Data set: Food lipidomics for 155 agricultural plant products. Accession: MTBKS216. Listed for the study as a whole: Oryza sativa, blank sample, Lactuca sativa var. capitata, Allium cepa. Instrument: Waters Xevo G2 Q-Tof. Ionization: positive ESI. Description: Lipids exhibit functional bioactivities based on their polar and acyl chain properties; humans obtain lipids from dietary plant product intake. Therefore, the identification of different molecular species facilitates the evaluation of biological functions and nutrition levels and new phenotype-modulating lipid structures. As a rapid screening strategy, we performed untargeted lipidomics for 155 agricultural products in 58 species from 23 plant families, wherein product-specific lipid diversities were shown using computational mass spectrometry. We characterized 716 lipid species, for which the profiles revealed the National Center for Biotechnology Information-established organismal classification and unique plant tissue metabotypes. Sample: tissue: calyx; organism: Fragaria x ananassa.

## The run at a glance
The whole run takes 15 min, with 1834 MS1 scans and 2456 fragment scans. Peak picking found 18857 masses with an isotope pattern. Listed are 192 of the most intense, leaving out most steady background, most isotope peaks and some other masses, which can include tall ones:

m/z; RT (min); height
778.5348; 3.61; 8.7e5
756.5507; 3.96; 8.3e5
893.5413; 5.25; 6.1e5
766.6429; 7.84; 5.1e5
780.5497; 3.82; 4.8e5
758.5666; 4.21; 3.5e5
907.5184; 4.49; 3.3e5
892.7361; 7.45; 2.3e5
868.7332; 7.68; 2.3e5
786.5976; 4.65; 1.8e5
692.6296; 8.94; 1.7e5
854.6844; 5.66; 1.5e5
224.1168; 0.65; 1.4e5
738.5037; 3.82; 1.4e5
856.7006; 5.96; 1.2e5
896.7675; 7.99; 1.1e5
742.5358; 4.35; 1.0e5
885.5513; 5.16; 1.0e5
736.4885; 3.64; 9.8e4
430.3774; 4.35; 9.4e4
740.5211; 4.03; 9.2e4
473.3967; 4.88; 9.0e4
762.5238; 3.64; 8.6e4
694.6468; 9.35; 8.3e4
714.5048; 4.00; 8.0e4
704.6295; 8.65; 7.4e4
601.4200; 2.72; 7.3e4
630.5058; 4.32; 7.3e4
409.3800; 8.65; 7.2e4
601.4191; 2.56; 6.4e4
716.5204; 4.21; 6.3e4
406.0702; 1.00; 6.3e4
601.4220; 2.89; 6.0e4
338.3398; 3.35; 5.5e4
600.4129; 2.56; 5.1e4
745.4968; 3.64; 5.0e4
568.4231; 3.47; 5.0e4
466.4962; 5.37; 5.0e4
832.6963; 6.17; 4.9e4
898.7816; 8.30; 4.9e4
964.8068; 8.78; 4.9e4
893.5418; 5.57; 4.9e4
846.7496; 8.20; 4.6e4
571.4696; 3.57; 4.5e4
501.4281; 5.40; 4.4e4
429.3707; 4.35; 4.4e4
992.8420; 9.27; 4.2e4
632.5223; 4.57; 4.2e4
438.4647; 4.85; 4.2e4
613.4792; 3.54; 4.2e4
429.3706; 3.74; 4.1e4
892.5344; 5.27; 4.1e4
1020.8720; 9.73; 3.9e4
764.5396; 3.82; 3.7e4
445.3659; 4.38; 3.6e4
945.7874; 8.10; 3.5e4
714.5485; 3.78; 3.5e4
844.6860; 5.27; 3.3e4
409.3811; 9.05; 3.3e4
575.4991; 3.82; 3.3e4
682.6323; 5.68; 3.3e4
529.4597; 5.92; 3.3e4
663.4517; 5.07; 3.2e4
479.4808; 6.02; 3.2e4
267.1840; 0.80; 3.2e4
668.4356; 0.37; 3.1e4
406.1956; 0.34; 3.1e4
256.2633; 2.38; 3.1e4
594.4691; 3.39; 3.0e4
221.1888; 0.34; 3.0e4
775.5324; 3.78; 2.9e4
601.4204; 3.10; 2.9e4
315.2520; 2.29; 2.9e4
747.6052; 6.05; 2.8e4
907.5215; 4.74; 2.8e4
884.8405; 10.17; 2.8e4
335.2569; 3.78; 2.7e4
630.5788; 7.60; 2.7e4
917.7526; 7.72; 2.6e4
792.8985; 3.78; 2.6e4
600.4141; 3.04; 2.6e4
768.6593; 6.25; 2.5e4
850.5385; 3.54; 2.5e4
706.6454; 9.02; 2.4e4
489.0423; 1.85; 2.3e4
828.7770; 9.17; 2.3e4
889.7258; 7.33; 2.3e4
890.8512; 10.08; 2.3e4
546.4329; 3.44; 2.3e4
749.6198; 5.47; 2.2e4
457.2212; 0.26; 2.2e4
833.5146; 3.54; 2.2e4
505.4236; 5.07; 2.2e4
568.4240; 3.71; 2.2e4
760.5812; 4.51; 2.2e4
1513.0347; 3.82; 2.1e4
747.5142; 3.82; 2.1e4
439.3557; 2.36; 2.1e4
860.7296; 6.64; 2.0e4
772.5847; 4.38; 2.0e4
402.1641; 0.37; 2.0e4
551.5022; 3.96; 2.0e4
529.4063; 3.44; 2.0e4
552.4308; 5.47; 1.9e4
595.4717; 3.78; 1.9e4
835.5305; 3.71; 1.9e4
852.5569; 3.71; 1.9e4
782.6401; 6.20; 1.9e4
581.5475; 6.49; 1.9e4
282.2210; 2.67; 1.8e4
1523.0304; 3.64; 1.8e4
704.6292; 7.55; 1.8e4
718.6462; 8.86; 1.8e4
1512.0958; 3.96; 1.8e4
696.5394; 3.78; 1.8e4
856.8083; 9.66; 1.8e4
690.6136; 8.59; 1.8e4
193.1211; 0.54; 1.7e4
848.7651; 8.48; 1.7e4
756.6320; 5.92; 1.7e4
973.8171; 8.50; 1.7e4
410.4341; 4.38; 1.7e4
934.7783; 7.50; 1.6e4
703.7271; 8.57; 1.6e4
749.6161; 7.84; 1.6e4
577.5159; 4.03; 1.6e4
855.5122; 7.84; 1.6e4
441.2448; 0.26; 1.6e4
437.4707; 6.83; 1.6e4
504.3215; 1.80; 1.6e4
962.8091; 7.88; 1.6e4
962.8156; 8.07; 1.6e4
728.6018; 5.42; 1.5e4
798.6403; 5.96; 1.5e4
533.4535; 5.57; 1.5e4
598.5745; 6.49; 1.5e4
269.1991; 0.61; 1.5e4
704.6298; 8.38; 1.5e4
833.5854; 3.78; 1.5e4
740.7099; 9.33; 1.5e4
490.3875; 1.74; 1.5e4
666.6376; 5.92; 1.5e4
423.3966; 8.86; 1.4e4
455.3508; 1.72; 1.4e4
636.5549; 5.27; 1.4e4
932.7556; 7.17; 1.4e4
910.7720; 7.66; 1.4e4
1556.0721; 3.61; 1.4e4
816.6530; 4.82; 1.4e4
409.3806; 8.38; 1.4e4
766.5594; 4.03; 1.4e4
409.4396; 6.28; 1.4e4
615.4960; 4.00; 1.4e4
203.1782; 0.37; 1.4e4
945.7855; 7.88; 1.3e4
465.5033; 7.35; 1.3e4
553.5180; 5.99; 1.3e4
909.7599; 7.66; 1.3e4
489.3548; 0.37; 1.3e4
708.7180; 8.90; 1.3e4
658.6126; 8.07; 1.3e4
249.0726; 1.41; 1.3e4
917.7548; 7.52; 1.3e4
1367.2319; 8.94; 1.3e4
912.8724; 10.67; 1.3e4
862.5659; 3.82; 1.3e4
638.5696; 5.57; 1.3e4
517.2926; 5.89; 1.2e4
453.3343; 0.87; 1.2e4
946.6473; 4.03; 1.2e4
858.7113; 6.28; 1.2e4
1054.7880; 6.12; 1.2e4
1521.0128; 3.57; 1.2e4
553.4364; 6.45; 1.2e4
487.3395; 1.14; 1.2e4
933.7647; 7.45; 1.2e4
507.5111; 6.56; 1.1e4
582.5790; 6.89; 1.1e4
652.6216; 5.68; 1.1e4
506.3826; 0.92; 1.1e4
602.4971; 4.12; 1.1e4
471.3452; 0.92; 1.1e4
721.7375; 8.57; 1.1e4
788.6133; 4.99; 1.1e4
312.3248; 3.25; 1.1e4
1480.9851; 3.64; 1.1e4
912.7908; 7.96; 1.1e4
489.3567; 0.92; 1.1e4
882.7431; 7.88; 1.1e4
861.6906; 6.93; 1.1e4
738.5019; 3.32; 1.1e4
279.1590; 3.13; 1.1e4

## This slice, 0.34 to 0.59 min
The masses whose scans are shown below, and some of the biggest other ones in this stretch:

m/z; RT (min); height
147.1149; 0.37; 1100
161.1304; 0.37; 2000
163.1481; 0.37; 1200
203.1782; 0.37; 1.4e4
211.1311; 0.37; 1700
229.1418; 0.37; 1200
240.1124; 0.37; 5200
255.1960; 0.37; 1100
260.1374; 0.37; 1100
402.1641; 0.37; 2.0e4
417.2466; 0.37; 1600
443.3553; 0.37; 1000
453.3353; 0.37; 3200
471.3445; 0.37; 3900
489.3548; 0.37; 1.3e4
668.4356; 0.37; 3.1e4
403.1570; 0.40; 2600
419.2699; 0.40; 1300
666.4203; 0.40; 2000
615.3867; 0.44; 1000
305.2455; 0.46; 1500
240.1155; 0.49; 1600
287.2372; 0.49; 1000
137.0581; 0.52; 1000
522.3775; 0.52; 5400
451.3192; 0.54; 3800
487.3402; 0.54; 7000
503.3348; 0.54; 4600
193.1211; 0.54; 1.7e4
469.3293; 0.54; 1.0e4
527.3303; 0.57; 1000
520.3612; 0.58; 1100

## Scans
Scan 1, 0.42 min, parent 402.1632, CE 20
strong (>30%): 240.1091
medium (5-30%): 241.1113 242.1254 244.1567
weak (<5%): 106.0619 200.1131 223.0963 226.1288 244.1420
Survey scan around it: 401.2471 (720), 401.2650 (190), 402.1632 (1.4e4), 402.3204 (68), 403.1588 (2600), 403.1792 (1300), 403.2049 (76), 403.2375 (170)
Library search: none. Ranked ion formulas (unconfirmed): C20H24N3O6+, score 0.40.

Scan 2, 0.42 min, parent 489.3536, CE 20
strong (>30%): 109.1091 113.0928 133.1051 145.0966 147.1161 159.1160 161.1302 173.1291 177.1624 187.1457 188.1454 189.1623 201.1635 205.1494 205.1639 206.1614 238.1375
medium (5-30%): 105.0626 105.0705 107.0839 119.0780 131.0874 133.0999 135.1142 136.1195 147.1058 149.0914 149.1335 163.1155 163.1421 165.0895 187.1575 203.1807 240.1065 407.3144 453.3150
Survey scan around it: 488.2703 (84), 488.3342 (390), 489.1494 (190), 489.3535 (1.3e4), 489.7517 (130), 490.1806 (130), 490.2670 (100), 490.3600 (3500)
The ion is C30H49O5+. Much of the strong signal is not assigned to this ion.

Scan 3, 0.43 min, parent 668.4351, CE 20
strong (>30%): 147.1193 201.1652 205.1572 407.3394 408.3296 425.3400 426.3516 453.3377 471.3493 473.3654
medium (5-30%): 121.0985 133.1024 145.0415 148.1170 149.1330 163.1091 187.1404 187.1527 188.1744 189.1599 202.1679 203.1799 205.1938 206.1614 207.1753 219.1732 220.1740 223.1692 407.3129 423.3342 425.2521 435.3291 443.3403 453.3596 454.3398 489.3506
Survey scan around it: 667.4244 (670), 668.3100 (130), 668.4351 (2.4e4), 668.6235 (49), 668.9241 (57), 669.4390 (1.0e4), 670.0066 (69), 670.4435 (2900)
Best ion formula, uncertain: C36H62NO10+. Class: Prenol lipids.
Fragment ions:
m/z 133.1024 C10H13+
m/z 149.1330 C11H17+
m/z 201.1652 C15H21+
m/z 203.1799 C15H23+
m/z 205.1572 C14H21O+
m/z 205.1938 C15H25+
m/z 207.1753 C14H23O+
m/z 219.1732 C15H23O+
m/z 223.1692 C14H23O2+
m/z 407.3129 C25H43O4+
m/z 408.3296 C21H46NO6+
m/z 425.2521 C23H37O7+
m/z 425.3400 C29H45O2+
m/z 435.3291 C23H47O7+
m/z 453.3377 C23H49O8+
m/z 453.3596 C27H49O5+
m/z 471.3493 C30H47O4+

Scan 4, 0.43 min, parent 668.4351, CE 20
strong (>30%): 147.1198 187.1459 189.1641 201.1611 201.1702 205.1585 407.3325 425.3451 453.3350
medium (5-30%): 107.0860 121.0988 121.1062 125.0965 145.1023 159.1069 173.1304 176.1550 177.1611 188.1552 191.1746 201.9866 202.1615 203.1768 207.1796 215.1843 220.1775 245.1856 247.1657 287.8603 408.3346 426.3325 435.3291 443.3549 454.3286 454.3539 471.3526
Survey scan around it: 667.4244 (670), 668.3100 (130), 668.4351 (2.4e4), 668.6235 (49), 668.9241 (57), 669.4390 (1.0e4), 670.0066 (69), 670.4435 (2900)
The ion is C36H62NO10+. Much of the strong signal is not assigned to this ion.

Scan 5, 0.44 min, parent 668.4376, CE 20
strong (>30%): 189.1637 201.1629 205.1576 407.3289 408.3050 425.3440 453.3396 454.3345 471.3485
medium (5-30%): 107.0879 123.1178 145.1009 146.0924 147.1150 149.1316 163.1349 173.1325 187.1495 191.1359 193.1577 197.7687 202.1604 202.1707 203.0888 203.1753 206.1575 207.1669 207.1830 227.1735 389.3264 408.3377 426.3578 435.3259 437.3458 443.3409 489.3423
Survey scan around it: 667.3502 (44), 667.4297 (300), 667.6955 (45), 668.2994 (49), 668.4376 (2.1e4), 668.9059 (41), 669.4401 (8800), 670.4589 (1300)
Best ion formula, uncertain: C36H62NO10+. Class: Prenol lipids.
Fragment ions:
m/z 123.1178 C9H15+
m/z 145.1009 C11H13+
m/z 149.1316 C11H17+
m/z 173.1325 C13H17+
m/z 187.1495 C14H19+
m/z 189.1637 C14H21+
m/z 193.1577 C13H21O+
m/z 201.1629 C15H21+
m/z 202.1604 C14H20N+
m/z 205.1576 C14H21O+
m/z 389.3264 C22H45O5+
m/z 425.3440 C29H45O2+
m/z 426.3578 C25H48NO4+
m/z 437.3458 C23H49O7+
m/z 453.3396 C23H49O8+
m/z 454.3345 C22H48NO8+
m/z 471.3485 C30H47O4+
m/z 489.3423 C26H49O8+

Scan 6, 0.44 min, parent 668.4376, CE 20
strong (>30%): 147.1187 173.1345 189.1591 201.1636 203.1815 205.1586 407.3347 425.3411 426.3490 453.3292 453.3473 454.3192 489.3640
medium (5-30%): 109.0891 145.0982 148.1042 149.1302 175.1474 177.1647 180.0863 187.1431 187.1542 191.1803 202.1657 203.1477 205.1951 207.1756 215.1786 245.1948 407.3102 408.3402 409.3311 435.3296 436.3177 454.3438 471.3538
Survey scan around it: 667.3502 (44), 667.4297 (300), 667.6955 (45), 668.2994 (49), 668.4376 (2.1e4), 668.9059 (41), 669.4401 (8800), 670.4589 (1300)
Best ion formula, uncertain: C36H62NO10+. Class: Prenol lipids.
Fragment ions:
m/z 175.1474 C13H19+
m/z 177.1647 C13H21+
m/z 180.0863 C6H14NO5+
m/z 191.1803 C14H23+
m/z 201.1636 C15H21+
m/z 203.1815 C15H23+
m/z 205.1586 C14H21O+
m/z 205.1951 C15H25+
m/z 207.1756 C14H23O+
m/z 215.1786 C16H23+
m/z 407.3347 C22H47O6+
m/z 409.3311 C25H45O4+
m/z 425.3411 C29H45O2+
m/z 435.3296 C23H47O7+
m/z 454.3192 C25H44NO6+

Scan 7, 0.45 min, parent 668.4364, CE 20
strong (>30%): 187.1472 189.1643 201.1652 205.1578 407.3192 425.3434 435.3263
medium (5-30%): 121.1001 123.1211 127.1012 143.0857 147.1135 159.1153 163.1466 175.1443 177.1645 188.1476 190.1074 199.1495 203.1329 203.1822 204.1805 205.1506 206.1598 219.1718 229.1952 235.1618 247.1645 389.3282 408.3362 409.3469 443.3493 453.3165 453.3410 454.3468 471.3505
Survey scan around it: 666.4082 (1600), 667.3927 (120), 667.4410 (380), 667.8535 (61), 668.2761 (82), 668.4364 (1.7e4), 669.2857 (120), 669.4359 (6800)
Best ion formula, uncertain: C36H62NO10+. Class: Prenol lipids.
Fragment ions:
m/z 121.1001 C9H13+
m/z 143.0857 C11H11+
m/z 159.1153 C12H15+
m/z 163.1466 C12H19+
m/z 177.1645 C13H21+
m/z 187.1472 C14H19+
m/z 189.1643 C14H21+
m/z 190.1074 C8H16NO4+
m/z 199.1495 C15H19+
m/z 201.1652 C15H21+
m/z 205.1578 C14H21O+
m/z 229.1952 C17H25+
m/z 389.3282 C22H45O5+
m/z 407.3192 C25H43O4+
m/z 408.3362 C21H46NO6+
m/z 409.3469 C29H45O+
m/z 425.3434 C29H45O2+
m/z 443.3493 C29H47O3+
m/z 453.3165 C26H45O6+
m/z 453.3410 C23H49O8+

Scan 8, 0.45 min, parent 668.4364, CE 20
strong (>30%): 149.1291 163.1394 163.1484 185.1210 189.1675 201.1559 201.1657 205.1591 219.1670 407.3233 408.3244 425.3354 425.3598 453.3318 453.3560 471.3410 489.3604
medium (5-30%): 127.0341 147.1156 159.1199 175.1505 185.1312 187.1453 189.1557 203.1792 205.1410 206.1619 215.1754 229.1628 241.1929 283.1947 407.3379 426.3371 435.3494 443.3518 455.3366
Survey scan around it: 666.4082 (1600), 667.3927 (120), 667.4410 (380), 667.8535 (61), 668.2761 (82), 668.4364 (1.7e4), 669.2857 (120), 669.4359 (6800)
Best ion formula, uncertain: C36H62NO10+. Class: Prenol lipids.
Fragment ions:
m/z 147.1156 C11H15+
m/z 163.1484 C12H19+
m/z 185.1312 C14H17+
m/z 201.1657 C15H21+
m/z 203.1792 C15H23+
m/z 205.1591 C14H21O+
m/z 241.1929 C18H25+
m/z 407.3379 C22H47O6+
m/z 425.3598 C26H49O4+
m/z 435.3494 C27H47O4+
m/z 443.3518 C29H47O3+
m/z 453.3560 C27H49O5+
m/z 489.3604 C30H49O5+

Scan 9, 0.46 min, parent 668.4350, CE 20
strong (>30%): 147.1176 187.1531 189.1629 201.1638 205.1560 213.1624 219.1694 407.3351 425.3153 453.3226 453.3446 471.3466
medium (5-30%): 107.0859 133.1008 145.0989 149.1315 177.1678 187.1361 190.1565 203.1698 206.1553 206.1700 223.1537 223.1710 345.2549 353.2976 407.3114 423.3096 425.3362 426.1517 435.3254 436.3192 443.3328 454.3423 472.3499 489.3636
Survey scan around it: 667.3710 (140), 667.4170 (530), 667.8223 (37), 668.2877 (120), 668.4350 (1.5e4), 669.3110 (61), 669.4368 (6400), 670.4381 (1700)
The ion is C36H62NO10+. Class: Prenol lipids.
Fragment ions:
m/z 107.0859 C8H11+
m/z 133.1008 C10H13+
m/z 147.1176 C11H15+
m/z 149.1315 C11H17+
m/z 189.1629 C14H21+
m/z 201.1638 C15H21+
m/z 206.1553 C13H20NO+
m/z 213.1624 C16H21+
m/z 223.1537 C10H23O5+
m/z 223.1710 C14H23O2+
m/z 345.2549 C26H33+
m/z 407.3114 C25H43O4+
m/z 407.3351 C22H47O6+
m/z 423.3096 C25H43O5+
m/z 443.3328 C25H47O6+
m/z 453.3226 C26H45O6+
m/z 453.3446 C23H49O8+
m/z 471.3466 C30H47O4+

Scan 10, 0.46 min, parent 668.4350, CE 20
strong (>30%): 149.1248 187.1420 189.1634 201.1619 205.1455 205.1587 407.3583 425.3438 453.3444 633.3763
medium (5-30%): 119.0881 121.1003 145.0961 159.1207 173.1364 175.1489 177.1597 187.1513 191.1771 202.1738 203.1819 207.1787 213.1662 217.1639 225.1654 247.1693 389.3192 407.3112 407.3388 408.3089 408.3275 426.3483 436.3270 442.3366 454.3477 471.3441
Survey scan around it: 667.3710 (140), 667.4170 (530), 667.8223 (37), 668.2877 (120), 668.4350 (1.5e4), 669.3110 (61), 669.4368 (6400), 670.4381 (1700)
The ion is C36H62NO10+. Class: Prenol lipids.
Fragment ions:
m/z 121.1003 C9H13+
m/z 175.1489 C13H19+
m/z 189.1634 C14H21+
m/z 201.1619 C15H21+
m/z 205.1587 C14H21O+
m/z 225.1654 C17H21+
m/z 247.1693 C16H23O2+
m/z 407.3112 C25H43O4+
m/z 407.3388 C22H47O6+
m/z 408.3089 C24H42NO4+
m/z 408.3275 C21H46NO6+
m/z 425.3438 C29H45O2+
m/z 436.3270 C22H46NO7+
m/z 453.3444 C23H49O8+
m/z 471.3441 C30H47O4+

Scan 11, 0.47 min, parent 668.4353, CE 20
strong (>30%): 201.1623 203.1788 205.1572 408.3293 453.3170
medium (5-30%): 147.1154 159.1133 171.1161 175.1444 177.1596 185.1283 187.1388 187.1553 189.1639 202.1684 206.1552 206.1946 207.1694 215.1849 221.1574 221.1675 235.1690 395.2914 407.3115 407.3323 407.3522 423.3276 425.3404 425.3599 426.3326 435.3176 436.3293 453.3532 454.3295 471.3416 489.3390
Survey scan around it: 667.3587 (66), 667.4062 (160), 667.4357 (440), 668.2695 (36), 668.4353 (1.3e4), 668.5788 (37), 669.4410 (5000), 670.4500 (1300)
Best ion formula, uncertain: C36H62NO10+. Class: Prenol lipids.
Fragment ions:
m/z 147.1154 C11H15+
m/z 171.1161 C13H15+
m/z 189.1639 C14H21+
m/z 201.1623 C15H21+
m/z 203.1788 C15H23+
m/z 205.1572 C14H21O+
m/z 206.1552 C13H20NO+
m/z 235.1690 C15H23O2+
m/z 407.3115 C25H43O4+
m/z 407.3323 C22H47O6+
m/z 407.3522 C26H47O3+
m/z 408.3293 C21H46NO6+
m/z 423.3276 C22H47O7+
m/z 425.3404 C29H45O2+
m/z 425.3599 C26H49O4+
m/z 436.3293 C22H46NO7+
m/z 453.3170 C26H45O6+
m/z 453.3532 C27H49O5+

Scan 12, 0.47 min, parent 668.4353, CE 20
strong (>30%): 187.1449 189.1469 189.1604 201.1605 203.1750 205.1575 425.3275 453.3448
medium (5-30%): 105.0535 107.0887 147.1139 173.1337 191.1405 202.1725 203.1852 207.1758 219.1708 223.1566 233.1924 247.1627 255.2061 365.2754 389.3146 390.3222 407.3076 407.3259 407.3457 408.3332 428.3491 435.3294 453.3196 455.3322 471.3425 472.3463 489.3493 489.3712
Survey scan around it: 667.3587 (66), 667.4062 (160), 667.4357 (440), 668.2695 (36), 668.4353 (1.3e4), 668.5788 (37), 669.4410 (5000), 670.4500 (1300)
Best ion formula, uncertain: C36H62NO10+. Class: Prenol lipids.
Fragment ions:
m/z 105.0535 C4H9O3+
m/z 173.1337 C13H17+
m/z 189.1469 C10H21O3+
m/z 205.1575 C14H21O+
m/z 207.1758 C14H23O+
m/z 233.1924 C16H25O+
m/z 390.3222 C21H44NO5+
m/z 408.3332 C21H46NO6+
m/z 425.3275 C25H45O5+
m/z 435.3294 C23H47O7+
m/z 453.3196 C26H45O6+
m/z 453.3448 C23H49O8+
m/z 455.3322 C26H47O6+
m/z 471.3425 C30H47O4+
m/z 489.3712 C34H49O2+

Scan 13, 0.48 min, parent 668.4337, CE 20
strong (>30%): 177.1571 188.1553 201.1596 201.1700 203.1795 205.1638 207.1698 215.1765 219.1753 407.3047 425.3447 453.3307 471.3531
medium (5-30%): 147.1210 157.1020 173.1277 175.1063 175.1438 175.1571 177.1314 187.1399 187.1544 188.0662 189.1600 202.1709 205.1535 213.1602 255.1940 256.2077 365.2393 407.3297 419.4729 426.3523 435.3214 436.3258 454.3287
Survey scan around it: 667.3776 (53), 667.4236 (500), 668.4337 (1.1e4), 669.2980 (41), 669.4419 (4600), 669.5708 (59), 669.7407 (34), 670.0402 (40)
Best ion formula, uncertain: C36H62NO10+. Class: Prenol lipids.
Fragment ions:
m/z 157.1020 C12H13+
m/z 203.1795 C15H23+
m/z 219.1753 C15H23O+
m/z 255.1940 C15H27O3+
m/z 256.2077 C18H26N+
m/z 425.3447 C29H45O2+
m/z 436.3258 C22H46NO7+

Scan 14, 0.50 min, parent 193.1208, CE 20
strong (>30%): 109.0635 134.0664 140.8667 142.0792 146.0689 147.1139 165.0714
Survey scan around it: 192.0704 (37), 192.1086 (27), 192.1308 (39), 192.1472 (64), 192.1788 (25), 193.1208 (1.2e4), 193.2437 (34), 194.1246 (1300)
The ion is C12H17O2+. A better scan would help confirm this. Much of the strong signal is not assigned to this ion.

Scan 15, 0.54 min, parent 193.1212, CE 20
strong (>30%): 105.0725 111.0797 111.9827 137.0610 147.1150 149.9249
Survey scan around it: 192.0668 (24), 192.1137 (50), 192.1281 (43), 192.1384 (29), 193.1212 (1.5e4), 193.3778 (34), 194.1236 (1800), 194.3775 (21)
The ion is C12H17O2+.
Fragment ions:
m/z 111.0797 C7H11O+
m/z 137.0610 C8H9O2+
Possible structures for C12H16O2 [M+H]+ (probability):
ibufenac, CC(C)Cc1ccc(CC(=O)O)cc1 44%
other 56%

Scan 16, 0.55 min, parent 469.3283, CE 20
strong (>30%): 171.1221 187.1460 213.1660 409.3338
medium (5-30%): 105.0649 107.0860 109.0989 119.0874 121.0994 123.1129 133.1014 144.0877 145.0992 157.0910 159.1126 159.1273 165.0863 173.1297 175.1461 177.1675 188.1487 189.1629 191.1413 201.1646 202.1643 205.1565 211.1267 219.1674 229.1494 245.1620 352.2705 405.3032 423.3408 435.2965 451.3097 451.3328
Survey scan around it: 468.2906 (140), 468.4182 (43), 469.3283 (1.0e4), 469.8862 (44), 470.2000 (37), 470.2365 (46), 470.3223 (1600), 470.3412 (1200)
Best ion formula, uncertain: C30H45O4+. Much of the strong signal is not assigned to this ion.

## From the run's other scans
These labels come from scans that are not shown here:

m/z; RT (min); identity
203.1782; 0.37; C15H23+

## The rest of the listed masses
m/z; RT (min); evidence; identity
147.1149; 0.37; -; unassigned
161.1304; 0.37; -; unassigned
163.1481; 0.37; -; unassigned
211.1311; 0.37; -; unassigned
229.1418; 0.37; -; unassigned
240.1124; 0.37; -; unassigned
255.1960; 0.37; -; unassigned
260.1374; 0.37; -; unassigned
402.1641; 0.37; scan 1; unassigned
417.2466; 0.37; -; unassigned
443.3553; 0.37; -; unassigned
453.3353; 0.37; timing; probably an in-source fragment of the molecule that gives 668.4356 (tentatively C36H62NO10+)
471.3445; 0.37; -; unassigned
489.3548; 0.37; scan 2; probably C30H49O5+ (the spectrum may be mixed)
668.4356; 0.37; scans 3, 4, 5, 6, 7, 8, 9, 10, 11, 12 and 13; tentatively C36H62NO10+
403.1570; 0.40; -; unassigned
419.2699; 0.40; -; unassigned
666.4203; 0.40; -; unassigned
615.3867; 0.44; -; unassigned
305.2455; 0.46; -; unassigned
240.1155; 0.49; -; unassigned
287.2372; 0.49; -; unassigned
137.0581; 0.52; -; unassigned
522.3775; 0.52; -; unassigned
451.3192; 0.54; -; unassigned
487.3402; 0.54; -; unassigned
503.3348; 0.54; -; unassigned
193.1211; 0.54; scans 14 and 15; probably C12H17O2+ (the spectrum may be mixed)
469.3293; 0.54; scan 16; tentatively C30H45O4+ (the spectrum may be mixed)
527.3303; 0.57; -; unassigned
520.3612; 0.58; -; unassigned